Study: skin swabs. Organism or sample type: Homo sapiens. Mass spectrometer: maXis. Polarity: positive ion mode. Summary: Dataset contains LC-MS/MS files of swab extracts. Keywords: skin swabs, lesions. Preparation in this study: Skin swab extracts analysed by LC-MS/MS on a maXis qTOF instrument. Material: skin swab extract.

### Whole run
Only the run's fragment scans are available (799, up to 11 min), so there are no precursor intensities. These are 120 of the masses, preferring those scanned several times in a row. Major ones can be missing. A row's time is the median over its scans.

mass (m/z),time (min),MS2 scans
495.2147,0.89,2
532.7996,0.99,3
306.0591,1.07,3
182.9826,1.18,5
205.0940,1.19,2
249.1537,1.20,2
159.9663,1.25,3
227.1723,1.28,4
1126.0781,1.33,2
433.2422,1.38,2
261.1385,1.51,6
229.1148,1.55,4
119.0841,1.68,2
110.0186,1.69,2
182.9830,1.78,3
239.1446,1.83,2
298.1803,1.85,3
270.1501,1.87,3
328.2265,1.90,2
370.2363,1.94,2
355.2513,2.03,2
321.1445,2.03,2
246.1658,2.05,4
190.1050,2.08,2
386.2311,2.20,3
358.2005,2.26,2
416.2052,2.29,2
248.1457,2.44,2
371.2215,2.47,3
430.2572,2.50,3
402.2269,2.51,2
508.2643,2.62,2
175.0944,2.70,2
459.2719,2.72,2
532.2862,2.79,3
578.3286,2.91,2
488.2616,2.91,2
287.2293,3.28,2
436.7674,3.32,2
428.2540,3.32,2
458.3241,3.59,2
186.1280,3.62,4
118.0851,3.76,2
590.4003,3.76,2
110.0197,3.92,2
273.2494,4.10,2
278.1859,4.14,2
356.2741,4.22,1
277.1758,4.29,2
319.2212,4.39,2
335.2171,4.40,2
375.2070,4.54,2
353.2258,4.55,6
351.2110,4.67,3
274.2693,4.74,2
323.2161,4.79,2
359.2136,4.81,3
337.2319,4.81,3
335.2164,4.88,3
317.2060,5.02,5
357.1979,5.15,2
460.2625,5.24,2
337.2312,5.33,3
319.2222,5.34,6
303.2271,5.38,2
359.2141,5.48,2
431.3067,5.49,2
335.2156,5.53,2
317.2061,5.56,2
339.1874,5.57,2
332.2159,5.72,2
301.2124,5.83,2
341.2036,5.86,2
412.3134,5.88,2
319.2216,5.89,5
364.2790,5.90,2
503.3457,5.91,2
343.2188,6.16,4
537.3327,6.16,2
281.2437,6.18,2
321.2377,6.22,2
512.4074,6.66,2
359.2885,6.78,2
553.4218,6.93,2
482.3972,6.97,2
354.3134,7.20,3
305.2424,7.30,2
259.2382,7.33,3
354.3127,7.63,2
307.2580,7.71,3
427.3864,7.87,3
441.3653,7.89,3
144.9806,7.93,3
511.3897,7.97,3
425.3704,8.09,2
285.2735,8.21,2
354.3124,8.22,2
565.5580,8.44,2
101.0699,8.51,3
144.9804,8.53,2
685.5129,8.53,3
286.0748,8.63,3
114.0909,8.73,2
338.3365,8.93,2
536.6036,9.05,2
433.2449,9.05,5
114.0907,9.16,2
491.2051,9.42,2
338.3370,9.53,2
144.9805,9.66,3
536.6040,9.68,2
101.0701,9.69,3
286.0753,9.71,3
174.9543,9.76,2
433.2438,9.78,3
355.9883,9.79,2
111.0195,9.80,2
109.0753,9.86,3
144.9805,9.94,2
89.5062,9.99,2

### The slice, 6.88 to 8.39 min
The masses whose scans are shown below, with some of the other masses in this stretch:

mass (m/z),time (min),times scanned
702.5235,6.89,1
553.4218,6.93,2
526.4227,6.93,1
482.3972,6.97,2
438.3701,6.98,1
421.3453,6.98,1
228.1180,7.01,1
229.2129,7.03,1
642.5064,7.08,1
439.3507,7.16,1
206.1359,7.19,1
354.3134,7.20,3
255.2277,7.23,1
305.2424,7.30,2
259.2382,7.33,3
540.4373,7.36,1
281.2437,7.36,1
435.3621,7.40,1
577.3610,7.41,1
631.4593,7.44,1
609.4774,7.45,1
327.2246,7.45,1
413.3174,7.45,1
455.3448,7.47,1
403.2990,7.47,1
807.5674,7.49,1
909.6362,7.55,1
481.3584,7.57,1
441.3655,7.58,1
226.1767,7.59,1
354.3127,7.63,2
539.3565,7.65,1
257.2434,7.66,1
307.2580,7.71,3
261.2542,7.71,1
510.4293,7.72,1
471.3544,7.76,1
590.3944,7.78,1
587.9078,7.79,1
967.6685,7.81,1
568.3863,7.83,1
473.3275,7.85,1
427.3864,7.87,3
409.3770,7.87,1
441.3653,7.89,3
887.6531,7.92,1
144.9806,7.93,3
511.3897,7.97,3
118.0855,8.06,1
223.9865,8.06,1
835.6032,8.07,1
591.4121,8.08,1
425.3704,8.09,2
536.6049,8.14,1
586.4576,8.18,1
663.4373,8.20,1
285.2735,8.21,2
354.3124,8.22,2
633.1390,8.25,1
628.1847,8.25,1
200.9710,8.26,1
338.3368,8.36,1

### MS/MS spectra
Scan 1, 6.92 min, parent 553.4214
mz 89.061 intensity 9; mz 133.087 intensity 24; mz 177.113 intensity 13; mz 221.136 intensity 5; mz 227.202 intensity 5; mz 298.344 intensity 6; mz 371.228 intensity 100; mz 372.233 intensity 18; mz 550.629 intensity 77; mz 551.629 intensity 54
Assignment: Tentative composition C36H57O4+. This ion alone may not settle the call. Much of the strong signal is not assigned to this ion.

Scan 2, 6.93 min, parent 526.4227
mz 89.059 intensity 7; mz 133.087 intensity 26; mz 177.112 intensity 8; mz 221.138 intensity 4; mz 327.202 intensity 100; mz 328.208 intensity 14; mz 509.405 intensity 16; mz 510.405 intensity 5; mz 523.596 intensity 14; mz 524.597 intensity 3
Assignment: Formula candidates: C29H56N3O5+ 0.21. By mass alone: 89.059 C4H9O2+.

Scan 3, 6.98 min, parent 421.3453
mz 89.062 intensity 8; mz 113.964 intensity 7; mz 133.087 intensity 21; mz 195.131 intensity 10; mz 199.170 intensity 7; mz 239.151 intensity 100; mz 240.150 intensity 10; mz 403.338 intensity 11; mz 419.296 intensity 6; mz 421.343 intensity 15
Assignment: Formula candidates: C25H45N2O3+ 0.11.

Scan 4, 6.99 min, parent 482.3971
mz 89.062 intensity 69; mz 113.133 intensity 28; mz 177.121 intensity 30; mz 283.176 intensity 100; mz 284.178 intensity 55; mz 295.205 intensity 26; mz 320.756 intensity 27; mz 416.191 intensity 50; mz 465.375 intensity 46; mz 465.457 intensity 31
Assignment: By mass alone: 113.133 C8H17+.

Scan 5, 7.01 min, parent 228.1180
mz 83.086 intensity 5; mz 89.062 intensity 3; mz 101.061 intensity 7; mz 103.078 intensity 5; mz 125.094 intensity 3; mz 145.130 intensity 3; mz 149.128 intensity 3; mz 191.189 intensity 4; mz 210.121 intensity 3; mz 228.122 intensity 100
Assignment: Ion formula C9H19NNaO4+; adduct and structure open. This ion alone may not settle the call.

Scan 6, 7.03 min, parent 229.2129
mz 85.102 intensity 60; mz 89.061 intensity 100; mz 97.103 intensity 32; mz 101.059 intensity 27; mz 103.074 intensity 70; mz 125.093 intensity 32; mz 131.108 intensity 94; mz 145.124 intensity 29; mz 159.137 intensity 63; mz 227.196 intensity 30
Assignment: Unassigned.

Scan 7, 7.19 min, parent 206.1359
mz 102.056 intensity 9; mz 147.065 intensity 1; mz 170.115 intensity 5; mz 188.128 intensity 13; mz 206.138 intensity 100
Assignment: [M+H]+ of C9H19NO4; best candidate, uncertain: Dexpanthenol, CC(C)(CO)C(O)C(=O)NCCCO. This scan alone may not settle the call.
Peak assignments: 102.056 C4H8NO2+ (C5H12O2 lost); 147.065 C6H11O4+ (C3H9N lost); 188.128 C9H18NO3+ (H2O lost); 206.138 C9H20NO4+ (precursor)
Candidates for C9H19NO4 [M+H]+, with the chance of each: 56% Dexpanthenol, CC(C)(CO)C(O)C(=O)NCCCO; 6% 2,4-dihydroxy-N-(3-hydroxypropyl)-2,3-dimethylbutanamide, CC(CO)C(C)(O)C(=O)NCCCO; 38% none of these

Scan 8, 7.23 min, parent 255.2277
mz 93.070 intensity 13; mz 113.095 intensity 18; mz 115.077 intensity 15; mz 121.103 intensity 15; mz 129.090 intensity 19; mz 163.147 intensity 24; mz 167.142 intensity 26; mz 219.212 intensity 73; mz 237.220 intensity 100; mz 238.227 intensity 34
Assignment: No annotation.

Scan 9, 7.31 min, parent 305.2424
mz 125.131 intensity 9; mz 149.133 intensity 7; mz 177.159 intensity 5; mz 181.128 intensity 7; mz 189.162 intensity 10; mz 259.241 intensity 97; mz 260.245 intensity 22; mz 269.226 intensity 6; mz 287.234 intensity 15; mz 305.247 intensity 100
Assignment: Formula candidates: C15H33N2O4+ 0.39. Precursor loses H2O to 287.234. By mass alone: 125.131 C9H17+.

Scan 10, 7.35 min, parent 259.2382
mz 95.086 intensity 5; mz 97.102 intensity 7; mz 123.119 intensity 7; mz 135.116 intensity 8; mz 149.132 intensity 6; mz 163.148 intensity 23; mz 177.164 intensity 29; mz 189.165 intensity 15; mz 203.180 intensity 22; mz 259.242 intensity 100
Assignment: By mass alone: 97.102 C7H13+, 95.086 C7H11+.

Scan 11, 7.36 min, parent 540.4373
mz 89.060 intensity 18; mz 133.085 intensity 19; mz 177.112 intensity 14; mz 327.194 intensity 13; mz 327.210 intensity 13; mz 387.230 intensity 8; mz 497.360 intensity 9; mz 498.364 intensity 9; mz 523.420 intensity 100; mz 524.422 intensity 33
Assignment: By mass alone: 89.060 C4H9O2+.

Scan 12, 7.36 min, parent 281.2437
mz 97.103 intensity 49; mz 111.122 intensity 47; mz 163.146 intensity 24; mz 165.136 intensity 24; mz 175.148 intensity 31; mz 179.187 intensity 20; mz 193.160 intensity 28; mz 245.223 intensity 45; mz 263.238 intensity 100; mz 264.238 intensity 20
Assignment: Ion formula C18H33O2+; adduct and structure open. This scan alone may not settle the call.
Peak assignments: 97.103 C7H13+ (C11H20O2 lost); 163.146 C12H19+ (C6H14O2 lost); 193.160 C13H21O+ (C5H12O lost); 245.223 C18H29+ (2 H2O lost); 263.238 C18H31O+ (H2O lost)

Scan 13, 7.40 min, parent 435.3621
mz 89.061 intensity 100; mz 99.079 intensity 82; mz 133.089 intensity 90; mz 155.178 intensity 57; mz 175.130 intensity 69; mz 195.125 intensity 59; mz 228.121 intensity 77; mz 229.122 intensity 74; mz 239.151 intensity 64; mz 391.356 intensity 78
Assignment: Tentative composition C24H51O6+. This scan alone may not settle the call.

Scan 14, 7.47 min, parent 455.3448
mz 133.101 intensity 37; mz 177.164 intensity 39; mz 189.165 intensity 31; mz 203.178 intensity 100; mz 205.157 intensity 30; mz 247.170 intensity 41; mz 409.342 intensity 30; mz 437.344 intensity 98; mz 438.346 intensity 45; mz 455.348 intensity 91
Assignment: Precursor loses CH2O2 to 409.342.

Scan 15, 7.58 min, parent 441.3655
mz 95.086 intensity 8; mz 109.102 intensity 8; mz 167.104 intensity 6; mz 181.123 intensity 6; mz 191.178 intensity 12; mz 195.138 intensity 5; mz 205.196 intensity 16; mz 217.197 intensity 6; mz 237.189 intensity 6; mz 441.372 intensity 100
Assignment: By mass alone: 109.102 C8H13+, 95.086 C7H11+.

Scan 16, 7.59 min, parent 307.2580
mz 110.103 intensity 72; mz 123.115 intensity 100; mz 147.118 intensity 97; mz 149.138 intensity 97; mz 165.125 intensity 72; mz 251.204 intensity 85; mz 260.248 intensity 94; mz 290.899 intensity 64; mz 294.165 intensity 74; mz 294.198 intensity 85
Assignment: No confident match or formula.

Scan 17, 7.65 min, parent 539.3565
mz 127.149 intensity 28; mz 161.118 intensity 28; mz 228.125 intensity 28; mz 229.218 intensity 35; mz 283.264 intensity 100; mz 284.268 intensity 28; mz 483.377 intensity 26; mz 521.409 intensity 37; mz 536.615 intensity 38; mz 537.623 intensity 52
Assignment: By mass alone: 127.149 C9H19+.

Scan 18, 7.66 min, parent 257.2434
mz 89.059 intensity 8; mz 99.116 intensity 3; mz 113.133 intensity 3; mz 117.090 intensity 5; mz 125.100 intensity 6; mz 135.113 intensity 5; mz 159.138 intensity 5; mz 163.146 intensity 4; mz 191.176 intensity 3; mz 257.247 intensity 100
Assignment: No annotation.

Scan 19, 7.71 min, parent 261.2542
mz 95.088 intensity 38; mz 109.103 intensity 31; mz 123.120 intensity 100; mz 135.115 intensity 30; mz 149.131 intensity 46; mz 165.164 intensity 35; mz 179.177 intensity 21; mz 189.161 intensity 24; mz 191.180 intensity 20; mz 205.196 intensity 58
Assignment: Tentative composition C19H33+. This scan alone may not settle the call.

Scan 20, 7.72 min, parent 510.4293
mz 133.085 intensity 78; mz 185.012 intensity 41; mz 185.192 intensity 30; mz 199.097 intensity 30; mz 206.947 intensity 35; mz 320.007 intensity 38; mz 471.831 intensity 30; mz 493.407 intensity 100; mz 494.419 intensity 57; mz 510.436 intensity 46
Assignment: Tentative composition C27H60NO7+. This scan alone may not settle the call.

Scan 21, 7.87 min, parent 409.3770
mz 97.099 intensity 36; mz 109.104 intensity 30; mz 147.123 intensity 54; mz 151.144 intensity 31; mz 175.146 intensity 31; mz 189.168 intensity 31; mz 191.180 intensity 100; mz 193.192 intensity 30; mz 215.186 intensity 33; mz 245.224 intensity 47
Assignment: Formula candidates: C25H49N2O2+ 0.18. By mass alone: 147.123 C5H15N4O+, 97.099 C7H13+.

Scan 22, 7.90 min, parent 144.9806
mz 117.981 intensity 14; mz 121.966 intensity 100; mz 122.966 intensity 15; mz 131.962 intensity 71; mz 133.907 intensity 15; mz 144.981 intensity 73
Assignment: Probably not a sample metabolite as such: iron adduct ion, FeC3H7NO2+. This scan alone may not settle the call.

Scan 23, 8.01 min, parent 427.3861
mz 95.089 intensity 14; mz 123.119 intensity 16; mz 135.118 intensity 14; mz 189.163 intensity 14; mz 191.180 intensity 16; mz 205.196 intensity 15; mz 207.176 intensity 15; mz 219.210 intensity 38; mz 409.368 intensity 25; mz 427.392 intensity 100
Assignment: By mass alone: 135.118 C10H15+.

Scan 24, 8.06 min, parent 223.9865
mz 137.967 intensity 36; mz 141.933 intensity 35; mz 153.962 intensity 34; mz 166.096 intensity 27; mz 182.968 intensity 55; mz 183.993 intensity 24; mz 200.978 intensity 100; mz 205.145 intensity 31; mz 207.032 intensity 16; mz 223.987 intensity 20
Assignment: Reads as inorganic or metal-containing ion. This scan alone may not settle the call.

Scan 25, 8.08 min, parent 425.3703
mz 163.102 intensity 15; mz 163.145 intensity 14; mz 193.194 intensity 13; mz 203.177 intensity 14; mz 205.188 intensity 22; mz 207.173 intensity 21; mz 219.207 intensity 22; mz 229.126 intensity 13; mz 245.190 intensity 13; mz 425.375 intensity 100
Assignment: Unassigned.

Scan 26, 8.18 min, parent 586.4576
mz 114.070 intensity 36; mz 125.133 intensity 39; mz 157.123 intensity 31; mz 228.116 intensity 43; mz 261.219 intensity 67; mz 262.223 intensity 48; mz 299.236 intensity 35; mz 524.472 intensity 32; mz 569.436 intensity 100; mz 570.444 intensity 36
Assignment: Precursor loses NH3 to 569.436. By mass alone: 125.133 C9H17+.

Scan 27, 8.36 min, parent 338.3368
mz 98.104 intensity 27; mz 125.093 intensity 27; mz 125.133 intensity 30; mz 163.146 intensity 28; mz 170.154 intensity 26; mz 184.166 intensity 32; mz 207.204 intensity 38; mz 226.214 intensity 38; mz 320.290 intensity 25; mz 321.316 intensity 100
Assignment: By mass alone: 125.133 C9H17+.

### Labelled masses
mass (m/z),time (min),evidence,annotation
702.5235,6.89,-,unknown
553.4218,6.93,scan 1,tentatively C36H57O4+ (the spectrum may be mixed)
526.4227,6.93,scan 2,unknown
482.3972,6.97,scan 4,unknown
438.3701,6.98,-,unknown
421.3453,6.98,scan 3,unknown
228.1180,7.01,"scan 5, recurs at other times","probably C9H19NNaO4+ (perhaps background, or a peak's tail)"
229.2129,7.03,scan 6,unknown
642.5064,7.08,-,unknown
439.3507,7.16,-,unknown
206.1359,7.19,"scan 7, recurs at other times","tentatively Dexpanthenol, C9H19NO4 [M+H]+ (perhaps background, or a peak's tail)"
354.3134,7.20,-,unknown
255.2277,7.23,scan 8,unknown
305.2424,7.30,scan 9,unknown
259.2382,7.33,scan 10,unknown
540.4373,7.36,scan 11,unknown
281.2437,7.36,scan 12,probably C18H33O2+
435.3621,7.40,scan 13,tentatively C24H51O6+
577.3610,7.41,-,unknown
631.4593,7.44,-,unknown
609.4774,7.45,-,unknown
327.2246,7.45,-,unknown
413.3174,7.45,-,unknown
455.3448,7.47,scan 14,unknown
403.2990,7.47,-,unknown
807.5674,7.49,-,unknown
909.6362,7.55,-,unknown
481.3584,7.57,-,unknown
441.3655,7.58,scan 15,unknown
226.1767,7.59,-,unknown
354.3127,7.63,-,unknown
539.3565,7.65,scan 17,unknown
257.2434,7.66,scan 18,unknown
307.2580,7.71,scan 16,unknown
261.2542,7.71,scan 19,tentatively C19H33+
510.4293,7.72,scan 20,tentatively C27H60NO7+
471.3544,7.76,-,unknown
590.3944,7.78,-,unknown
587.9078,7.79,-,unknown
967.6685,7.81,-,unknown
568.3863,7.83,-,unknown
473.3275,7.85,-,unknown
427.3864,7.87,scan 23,unknown
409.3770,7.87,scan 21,unknown
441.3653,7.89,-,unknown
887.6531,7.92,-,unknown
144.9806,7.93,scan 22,probably an iron adduct ion
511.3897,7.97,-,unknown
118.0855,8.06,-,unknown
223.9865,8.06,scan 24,probably an inorganic or metal-containing ion
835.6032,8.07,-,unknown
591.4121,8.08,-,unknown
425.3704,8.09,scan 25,unknown
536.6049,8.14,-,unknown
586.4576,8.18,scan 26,unknown
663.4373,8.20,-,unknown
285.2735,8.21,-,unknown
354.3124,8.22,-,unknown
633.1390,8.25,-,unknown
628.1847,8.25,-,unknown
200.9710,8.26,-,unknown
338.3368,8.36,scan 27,unknown